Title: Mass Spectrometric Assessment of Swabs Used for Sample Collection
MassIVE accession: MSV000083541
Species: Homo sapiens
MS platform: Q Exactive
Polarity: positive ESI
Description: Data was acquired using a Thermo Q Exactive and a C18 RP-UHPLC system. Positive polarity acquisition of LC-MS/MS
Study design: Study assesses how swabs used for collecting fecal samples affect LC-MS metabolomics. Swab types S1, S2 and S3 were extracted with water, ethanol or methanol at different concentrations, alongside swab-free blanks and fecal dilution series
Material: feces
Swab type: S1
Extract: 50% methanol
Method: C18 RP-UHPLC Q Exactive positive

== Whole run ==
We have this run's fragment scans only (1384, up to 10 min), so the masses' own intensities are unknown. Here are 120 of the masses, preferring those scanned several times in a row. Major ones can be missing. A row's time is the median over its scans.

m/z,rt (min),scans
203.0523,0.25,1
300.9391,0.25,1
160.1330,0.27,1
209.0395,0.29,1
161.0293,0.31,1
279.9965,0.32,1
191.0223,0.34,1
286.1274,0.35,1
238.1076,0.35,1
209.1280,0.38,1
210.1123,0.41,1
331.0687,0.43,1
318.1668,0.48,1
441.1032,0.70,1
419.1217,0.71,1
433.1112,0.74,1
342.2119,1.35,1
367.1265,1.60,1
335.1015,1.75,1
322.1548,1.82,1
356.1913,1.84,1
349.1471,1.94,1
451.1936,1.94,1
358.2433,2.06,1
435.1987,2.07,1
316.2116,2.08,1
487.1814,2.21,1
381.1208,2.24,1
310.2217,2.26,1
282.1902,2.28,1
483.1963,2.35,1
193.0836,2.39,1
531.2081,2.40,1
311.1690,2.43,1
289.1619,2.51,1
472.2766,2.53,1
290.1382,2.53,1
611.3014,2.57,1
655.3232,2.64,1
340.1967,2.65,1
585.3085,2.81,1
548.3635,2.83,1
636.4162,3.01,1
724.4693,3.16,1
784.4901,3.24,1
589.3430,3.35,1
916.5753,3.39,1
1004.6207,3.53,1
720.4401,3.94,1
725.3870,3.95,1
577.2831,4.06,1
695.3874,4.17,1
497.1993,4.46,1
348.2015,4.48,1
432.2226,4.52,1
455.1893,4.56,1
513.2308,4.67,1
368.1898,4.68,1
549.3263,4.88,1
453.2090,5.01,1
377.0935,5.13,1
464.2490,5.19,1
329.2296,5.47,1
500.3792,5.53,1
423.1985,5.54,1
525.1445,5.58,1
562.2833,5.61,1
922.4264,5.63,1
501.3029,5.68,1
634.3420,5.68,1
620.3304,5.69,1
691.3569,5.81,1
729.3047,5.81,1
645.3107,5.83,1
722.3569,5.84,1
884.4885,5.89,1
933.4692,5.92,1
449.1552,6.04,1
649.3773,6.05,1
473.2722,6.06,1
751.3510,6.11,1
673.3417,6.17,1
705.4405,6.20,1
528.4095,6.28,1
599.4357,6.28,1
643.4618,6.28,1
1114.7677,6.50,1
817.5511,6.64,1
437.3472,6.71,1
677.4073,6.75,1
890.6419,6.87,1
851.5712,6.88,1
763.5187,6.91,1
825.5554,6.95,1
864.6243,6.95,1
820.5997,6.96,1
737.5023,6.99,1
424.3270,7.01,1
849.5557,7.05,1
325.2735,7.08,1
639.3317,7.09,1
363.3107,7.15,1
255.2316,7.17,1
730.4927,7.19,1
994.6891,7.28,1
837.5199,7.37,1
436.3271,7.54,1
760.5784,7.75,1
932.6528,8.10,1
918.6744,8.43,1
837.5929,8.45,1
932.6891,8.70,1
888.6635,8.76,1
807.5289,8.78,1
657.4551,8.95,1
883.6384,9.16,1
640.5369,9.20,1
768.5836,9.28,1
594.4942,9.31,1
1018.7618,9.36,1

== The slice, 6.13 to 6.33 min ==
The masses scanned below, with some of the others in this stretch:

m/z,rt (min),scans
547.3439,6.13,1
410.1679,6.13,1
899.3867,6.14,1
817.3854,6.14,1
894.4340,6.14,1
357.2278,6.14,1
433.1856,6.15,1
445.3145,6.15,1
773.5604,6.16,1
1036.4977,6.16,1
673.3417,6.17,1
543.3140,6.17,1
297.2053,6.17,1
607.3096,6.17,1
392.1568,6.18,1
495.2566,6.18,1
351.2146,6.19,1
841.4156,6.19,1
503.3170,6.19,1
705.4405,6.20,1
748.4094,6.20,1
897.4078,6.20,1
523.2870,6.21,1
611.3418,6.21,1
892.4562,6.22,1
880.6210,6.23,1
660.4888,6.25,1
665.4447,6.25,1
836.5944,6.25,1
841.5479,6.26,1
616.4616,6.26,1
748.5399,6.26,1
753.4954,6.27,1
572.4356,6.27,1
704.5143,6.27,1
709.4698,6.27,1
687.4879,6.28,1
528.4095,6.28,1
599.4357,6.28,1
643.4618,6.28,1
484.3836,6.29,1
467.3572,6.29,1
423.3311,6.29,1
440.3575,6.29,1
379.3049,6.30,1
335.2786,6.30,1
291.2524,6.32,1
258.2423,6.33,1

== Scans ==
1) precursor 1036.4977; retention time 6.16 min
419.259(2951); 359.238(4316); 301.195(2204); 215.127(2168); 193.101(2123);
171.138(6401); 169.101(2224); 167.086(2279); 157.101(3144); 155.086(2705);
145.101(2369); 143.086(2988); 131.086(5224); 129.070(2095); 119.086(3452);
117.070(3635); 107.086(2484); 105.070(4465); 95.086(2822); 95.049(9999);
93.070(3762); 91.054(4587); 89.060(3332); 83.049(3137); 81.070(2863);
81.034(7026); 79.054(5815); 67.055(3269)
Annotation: Low-mass fragments fit 171.138 C10H19O2+, 131.086 C10H11+, 95.049 C6H7O+, 81.034 C5H5O+, 79.054 C6H7+. No confident formula. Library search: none.

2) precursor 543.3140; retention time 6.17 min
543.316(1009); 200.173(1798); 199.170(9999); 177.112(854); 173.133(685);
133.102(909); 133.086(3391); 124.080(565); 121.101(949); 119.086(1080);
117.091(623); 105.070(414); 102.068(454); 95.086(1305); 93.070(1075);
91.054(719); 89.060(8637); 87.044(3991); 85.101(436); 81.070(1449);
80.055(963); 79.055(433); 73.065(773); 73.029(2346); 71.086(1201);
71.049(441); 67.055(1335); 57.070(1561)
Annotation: Ion formula probably C26H48NaO10+. This ion alone may not settle the call.

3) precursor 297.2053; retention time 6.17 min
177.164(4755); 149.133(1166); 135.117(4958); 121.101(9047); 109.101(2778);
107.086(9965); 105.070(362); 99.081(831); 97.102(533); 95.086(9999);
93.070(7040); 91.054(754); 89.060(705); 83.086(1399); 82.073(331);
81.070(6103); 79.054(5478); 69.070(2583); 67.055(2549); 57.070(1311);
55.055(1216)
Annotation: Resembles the [M+H]+ spectrum of Sclareolide (CC1(C)CCCC2(C)C1CCC1(C)OC(=O)CC12, m/z 251.2006); the precursor differs by +CH2O2. Formula C17H28O4, [M+H]+. The formula is firmer than the structure.

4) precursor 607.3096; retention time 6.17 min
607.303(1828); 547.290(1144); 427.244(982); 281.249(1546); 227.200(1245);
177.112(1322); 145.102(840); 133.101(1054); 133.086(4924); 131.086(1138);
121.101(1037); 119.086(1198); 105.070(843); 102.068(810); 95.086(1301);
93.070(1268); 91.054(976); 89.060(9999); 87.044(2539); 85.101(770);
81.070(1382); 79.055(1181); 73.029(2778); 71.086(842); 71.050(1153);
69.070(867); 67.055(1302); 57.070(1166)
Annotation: Losses from the precursor: C2H4O2 to 547.290. Low-mass fragments fit 89.060 C4H9O2+, 87.044 C4H7O2+, 81.070 C6H9+, 73.029 C3H5O2+, 67.055 C5H7+. Possible markers: 89.060 (polyethylene glycol unit). Formula candidates: C32H47O11+ 0.40. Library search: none.

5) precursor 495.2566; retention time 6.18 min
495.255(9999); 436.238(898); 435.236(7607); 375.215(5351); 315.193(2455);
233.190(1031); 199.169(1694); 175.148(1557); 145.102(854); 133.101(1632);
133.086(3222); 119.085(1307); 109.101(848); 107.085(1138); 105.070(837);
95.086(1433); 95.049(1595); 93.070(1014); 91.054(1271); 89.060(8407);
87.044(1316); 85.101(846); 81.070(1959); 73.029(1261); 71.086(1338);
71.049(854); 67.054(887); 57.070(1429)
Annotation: Losses from the precursor: C2H4O2 to 435.236, C6H12O6 to 315.193. C24H40NaO9+; most likely C24H40O9 as [M+Na]+. No structure assigned.

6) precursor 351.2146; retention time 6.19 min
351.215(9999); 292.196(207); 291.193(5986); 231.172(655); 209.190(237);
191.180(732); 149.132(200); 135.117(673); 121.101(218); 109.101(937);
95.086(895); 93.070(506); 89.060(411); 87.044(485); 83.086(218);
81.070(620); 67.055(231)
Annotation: C18H32NaO5+; most likely C18H32O5 as [M+Na]+. No structure assigned.

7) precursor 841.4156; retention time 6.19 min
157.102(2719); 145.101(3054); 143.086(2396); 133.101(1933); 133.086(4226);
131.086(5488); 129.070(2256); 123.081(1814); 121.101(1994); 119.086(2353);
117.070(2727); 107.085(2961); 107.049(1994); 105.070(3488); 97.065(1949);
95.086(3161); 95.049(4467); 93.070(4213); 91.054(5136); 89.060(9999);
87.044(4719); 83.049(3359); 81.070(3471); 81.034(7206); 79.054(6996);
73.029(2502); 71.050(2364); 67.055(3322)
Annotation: Low-mass fragments fit 131.086 C10H11+, 91.054 C7H7+, 89.060 C4H9O2+, 81.034 C5H5O+, 79.054 C6H7+. Possible markers: 91.054 (benzyl or tropylium), 89.060 (polyethylene glycol unit). No confident formula. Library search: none.

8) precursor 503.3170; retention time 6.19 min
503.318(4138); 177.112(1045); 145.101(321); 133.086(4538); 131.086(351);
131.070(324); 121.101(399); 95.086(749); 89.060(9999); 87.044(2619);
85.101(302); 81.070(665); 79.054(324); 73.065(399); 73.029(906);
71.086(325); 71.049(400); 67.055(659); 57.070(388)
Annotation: Low-mass fragments fit 95.086 C7H11+, 89.060 C4H9O2+, 87.044 C4H7O2+, 81.070 C6H9+, 73.029 C3H5O2+. Possible markers: 89.060 (polyethylene glycol unit). No confident formula. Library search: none.

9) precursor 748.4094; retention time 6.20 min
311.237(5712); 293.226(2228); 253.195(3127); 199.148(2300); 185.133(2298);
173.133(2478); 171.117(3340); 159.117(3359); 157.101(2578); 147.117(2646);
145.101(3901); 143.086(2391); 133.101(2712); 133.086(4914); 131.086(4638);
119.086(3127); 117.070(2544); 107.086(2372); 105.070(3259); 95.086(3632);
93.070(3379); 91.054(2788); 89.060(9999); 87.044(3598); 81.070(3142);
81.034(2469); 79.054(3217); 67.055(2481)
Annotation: C36H62NO15+; most likely C36H58O15 as [M+NH4]+. No structure assigned.

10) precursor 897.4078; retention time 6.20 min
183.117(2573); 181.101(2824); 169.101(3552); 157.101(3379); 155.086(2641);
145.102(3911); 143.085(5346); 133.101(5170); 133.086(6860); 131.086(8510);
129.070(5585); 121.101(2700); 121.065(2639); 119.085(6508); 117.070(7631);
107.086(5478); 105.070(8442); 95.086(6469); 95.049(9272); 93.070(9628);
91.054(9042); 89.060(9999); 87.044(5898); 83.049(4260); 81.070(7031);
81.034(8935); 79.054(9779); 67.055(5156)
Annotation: Low-mass fragments fit 95.049 C6H7O+, 93.070 C7H9+, 91.054 C7H7+, 89.060 C4H9O2+, 79.054 C6H7+. Possible markers: 91.054 (benzyl or tropylium), 89.060 (polyethylene glycol unit). No confident formula. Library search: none.

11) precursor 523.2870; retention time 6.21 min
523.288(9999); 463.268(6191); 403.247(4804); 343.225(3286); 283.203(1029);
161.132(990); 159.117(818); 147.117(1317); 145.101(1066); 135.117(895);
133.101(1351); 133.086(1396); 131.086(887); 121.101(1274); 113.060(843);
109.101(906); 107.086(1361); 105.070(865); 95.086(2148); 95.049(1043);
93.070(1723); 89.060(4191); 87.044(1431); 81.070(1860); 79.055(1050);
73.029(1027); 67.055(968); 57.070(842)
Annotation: Losses from the precursor: C6H12O6 to 343.225. C26H44NaO9+; most likely C26H44O9 as [M+Na]+. No structure assigned.

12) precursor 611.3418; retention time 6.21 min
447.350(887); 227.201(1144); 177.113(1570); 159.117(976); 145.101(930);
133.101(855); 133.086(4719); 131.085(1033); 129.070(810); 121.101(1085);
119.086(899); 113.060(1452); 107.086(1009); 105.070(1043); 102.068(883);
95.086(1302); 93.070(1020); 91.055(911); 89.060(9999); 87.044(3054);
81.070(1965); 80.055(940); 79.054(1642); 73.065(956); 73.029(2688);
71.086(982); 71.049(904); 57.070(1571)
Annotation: Low-mass fragments fit 89.060 C4H9O2+, 87.044 C4H7O2+, 81.070 C6H9+, 79.054 C6H7+, 73.029 C3H5O2+. Possible markers: 89.060 (polyethylene glycol unit). Formula candidates: C32H51O11+ 0.70. If right, neutral C32H50O11, [M+H]+. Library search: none.

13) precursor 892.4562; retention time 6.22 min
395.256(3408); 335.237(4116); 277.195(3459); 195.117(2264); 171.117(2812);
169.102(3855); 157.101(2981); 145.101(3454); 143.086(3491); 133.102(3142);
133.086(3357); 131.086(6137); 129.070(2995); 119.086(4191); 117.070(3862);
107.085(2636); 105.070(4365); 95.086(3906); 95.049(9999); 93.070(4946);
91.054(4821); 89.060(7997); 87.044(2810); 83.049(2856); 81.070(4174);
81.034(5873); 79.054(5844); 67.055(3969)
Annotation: Low-mass fragments fit 131.086 C10H11+, 95.049 C6H7O+, 89.060 C4H9O2+, 81.034 C5H5O+, 79.054 C6H7+. Possible markers: 89.060 (polyethylene glycol unit). No confident formula. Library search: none.

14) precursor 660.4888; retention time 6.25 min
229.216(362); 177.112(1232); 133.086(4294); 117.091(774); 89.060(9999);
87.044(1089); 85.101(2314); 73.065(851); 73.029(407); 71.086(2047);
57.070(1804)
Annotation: [M+NH4]+ of C32H66O12; a weak lead is CCCCCCCCCCOCCOCCOCCOCCOCCOCCOCCOCCOCCOCCOCCO or something close to it. Likely class: Organooxygen compounds.

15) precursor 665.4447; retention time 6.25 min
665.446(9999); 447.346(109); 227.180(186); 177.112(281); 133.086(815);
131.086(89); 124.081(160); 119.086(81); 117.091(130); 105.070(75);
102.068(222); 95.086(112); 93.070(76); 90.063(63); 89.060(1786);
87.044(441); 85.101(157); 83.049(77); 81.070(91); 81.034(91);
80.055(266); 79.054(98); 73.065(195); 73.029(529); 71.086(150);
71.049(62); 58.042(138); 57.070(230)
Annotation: Comes out with scan 14, and the two masses fit one molecule, C32H66O12, as [M+NH4]+ there and [M+Na]+ here. That would make the ion C32H66NaO12+.

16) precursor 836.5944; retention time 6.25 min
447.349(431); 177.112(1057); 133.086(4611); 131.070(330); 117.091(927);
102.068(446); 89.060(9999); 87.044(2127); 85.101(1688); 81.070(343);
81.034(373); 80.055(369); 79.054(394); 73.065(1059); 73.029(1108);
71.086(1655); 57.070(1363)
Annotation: C40H86NO16+; most likely C40H82O16 as [M+NH4]+. No structure assigned. Likely class: Organooxygen compounds.
Possible structures for C40H82O16 [M+NH4]+ (probability):
- CCCCCCCCCCOCCOCCOCCOCCOCCOCCOCCOCCOCCOCCOCCOCCOCCOCCOCCO (48%)
- something else (52%)

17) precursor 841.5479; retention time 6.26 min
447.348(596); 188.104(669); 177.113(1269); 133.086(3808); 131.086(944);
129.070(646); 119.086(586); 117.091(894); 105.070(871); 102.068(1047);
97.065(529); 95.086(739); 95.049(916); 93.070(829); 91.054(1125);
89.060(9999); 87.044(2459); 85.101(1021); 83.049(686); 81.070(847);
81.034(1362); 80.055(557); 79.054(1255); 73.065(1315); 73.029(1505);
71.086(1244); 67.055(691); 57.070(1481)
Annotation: Elutes with scan 16, and together they fit one molecule, C40H82O16, as [M+NH4]+ there and [M+Na]+ here. So this ion is probably C40H82NaO16+.

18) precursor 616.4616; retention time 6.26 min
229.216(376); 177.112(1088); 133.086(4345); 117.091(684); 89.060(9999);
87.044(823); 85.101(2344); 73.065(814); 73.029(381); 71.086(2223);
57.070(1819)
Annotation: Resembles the [M+NH4]+ spectrum of Polidocanol (CCCCCCCCCCCCOCCOCCOCCOCCOCCOCCOCCOCCOCCO, m/z 600.4681); the precursor differs by +O. So [M+NH4]+ of C30H62O11. Probably an extra oxygen (hydroxylated or oxidized form); the site is not known. The scaffold is a hypothesis.

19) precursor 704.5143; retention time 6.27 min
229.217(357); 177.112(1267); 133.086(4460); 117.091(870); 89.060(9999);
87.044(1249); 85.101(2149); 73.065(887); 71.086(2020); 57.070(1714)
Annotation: [M+NH4]+ of C34H70O13; a weak lead is CCCCCCCCCCOCCOCCOCCOCCOCCOCCOCCOCCOCCOCCOCCOCCO or something close to it. Likely class: Organooxygen compounds.

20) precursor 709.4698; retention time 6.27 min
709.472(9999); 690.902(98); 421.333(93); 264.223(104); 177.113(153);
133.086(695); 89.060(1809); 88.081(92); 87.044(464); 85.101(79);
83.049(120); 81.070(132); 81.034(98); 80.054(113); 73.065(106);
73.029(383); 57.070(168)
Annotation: Comes out with scan 19, and the two masses fit one molecule, C34H70O13, as [M+NH4]+ there and [M+Na]+ here. [M+Na]+ of C34H70O13; a weak lead is CCCCCCCCCCOCCOCCOCCOCCOCCOCCOCCOCCOCCOCCOCCOCCO or something close to it. Likely class: Organooxygen compounds. This ion alone may not settle the call.

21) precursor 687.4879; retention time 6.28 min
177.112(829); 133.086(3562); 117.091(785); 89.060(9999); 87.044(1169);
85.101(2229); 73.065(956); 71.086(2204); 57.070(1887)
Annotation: Comes out with scan 19, and together they fit one molecule, C34H70O13, as [M+NH4]+ there and [M+H]+ here. So this ion is probably C34H71O13+.

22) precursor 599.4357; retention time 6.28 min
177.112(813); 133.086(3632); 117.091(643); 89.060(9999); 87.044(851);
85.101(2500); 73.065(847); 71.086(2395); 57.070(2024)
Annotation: Elutes with scan 18, and together they fit one molecule, C30H62O11, as [M+NH4]+ there and [M+H]+ here. [M+H]+ of C30H62O11; a weak lead is CCCCCCCCCCOCCOCCOCCOCCOCCOCCOCCOCCOCCOCCO or something close to it. Likely class: Organooxygen compounds.

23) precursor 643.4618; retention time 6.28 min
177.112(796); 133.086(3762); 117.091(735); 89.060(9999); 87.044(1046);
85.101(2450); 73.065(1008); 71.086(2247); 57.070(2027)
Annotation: Appears at about the same time as scan 14, and together they fit one molecule, C32H66O12, as [M+NH4]+ there and [M+H]+ here. The ion is then C32H67O12+.

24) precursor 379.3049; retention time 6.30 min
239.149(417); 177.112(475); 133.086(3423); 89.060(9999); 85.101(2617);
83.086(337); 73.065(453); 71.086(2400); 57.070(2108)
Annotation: [M+H]+ of C20H42O6; a weak lead is 2-[2-[2-[2-(2-decoxyethoxy)ethoxy]ethoxy]ethoxy]ethanol, CCCCCCCCCCOCCOCCOCCOCCOCCO or something close to it. Likely class: Organooxygen compounds.

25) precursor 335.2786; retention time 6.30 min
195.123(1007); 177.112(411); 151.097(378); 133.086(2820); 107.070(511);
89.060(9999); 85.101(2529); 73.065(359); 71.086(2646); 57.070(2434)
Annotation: Composition C18H39O5+; not identified further. Likely class: Organooxygen compounds.

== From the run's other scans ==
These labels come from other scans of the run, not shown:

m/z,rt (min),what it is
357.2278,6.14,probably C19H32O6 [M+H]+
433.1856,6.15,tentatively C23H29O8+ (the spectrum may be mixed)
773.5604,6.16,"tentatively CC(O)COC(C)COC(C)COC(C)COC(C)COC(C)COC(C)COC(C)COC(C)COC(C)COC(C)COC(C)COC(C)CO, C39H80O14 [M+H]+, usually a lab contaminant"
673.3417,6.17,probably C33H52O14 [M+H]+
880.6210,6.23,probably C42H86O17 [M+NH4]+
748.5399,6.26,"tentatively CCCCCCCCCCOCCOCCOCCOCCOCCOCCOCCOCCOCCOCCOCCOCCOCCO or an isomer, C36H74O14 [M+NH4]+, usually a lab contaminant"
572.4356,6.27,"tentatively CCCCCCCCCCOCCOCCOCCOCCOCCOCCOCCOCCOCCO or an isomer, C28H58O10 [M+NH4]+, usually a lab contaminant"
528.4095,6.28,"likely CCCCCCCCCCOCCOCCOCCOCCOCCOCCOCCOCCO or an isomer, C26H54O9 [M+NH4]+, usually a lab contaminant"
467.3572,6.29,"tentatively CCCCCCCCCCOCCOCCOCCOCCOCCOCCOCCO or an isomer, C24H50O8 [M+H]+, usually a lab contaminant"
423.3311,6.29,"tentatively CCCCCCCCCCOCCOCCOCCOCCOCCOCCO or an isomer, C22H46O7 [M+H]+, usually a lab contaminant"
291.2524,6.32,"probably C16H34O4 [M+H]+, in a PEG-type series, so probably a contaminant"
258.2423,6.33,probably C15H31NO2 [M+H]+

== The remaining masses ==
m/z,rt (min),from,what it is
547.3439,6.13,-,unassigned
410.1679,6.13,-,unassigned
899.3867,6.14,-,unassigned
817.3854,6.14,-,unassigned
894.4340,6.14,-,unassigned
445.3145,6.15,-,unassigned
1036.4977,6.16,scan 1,unassigned
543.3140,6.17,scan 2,tentatively C26H48NaO10+
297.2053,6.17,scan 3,probably C17H28O4 [M+H]+
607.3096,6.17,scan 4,unassigned
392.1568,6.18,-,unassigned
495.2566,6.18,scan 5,probably C24H40O9 [M+Na]+
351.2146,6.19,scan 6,probably C18H32O5 [M+Na]+
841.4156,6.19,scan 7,unassigned
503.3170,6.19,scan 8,unassigned
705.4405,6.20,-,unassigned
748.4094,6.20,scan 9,probably C36H58O15 [M+NH4]+
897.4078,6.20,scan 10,unassigned
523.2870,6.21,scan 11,probably C26H44O9 [M+Na]+
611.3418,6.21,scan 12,unassigned
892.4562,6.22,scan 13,unassigned
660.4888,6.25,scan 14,"tentatively CCCCCCCCCCOCCOCCOCCOCCOCCOCCOCCOCCOCCOCCOCCO or an isomer, C32H66O12 [M+NH4]+, usually a lab contaminant"
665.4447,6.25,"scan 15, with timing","probably [M+Na]+ of the molecule that gives 660.4888 (tentatively CCCCCCCCCCOCCOCCOCCOCCOCCOCCOCCOCCOCCOCCOCCO or an isomer), usually a lab contaminant"
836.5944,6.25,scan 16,probably C40H82O16 [M+NH4]+
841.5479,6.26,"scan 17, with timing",probably [M+Na]+ of the molecule that gives 836.5944 (C40H82O16)
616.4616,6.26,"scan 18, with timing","probably [M+NH4]+ of the molecule that gives 599.4357 (tentatively CCCCCCCCCCOCCOCCOCCOCCOCCOCCOCCOCCOCCOCCO or an isomer), usually a lab contaminant"
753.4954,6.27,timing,"probably [M+Na]+ of the molecule that gives 748.5399 (C36H74O14), usually a lab contaminant"
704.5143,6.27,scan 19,"tentatively CCCCCCCCCCOCCOCCOCCOCCOCCOCCOCCOCCOCCOCCOCCOCCO or an isomer, C34H70O13 [M+NH4]+, usually a lab contaminant"
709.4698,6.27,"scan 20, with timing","probably [M+Na]+ of the molecule that gives 704.5143 (C34H70O13), usually a lab contaminant"
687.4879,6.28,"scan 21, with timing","probably [M+H]+ of the molecule that gives 704.5143 (C34H70O13), usually a lab contaminant"
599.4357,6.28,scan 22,"tentatively CCCCCCCCCCOCCOCCOCCOCCOCCOCCOCCOCCOCCOCCO or an isomer, C30H62O11 [M+H]+, usually a lab contaminant"
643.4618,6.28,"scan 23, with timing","probably [M+H]+ of the molecule that gives 660.4888 (tentatively CCCCCCCCCCOCCOCCOCCOCCOCCOCCOCCOCCOCCOCCOCCO or an isomer), usually a lab contaminant"
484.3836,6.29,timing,"probably [M+NH4]+ of the molecule that gives 467.3572 (tentatively CCCCCCCCCCOCCOCCOCCOCCOCCOCCOCCO or an isomer), usually a lab contaminant"
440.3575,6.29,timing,"probably [M+NH4]+ of the molecule that gives 423.3311 (tentatively CCCCCCCCCCOCCOCCOCCOCCOCCOCCO or an isomer), usually a lab contaminant"
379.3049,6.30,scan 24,"tentatively 2-[2-[2-[2-(2-decoxyethoxy)ethoxy]ethoxy]ethoxy]ethanol or an isomer, C20H42O6 [M+H]+, usually a lab contaminant"
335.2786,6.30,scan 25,"C18H39O5+, in a PEG-type series, so probably a contaminant"

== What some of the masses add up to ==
- At 6.25 min, 3 masses probably come from one molecule, tentatively CCCCCCCCCCOCCOCCOCCOCCOCCOCCOCCOCCOCCOCCOCCO or an isomer (C32H66O12), usually a lab contaminant: 660.4888 [M+NH4]+, 643.4618 [M+H]+ and 665.4447 [M+Na]+.
- At 6.25 min, 2 masses probably come from one molecule, C40H82O16: 836.5944 [M+NH4]+ and 841.5479 [M+Na]+.
- At 6.26 min, 2 masses probably come from one molecule, tentatively CCCCCCCCCCOCCOCCOCCOCCOCCOCCOCCOCCOCCOCCOCCOCCOCCO or an isomer (C36H74O14), usually a lab contaminant: 748.5399 [M+NH4]+ and 753.4954 [M+Na]+.
- At 6.27 min, 3 masses probably come from one molecule, tentatively CCCCCCCCCCOCCOCCOCCOCCOCCOCCOCCOCCOCCOCCOCCOCCO or an isomer (C34H70O13), usually a lab contaminant: 704.5143 [M+NH4]+, 687.4879 [M+H]+ and 709.4698 [M+Na]+.
- At 6.28 min, 2 masses probably come from one molecule, tentatively CCCCCCCCCCOCCOCCOCCOCCOCCOCCOCCOCCOCCOCCO or an isomer (C30H62O11), usually a lab contaminant: 599.4357 [M+H]+ and 616.4616 [M+NH4]+.
- At 6.29 min, 2 masses probably come from one molecule, tentatively CCCCCCCCCCOCCOCCOCCOCCOCCOCCOCCO or an isomer (C24H50O8), usually a lab contaminant: 467.3572 [M+H]+ and 484.3836 [M+NH4]+.
- At 6.29 min, 2 masses probably come from one molecule, tentatively CCCCCCCCCCOCCOCCOCCOCCOCCOCCO or an isomer (C22H46O7), usually a lab contaminant: 423.3311 [M+H]+ and 440.3575 [M+NH4]+.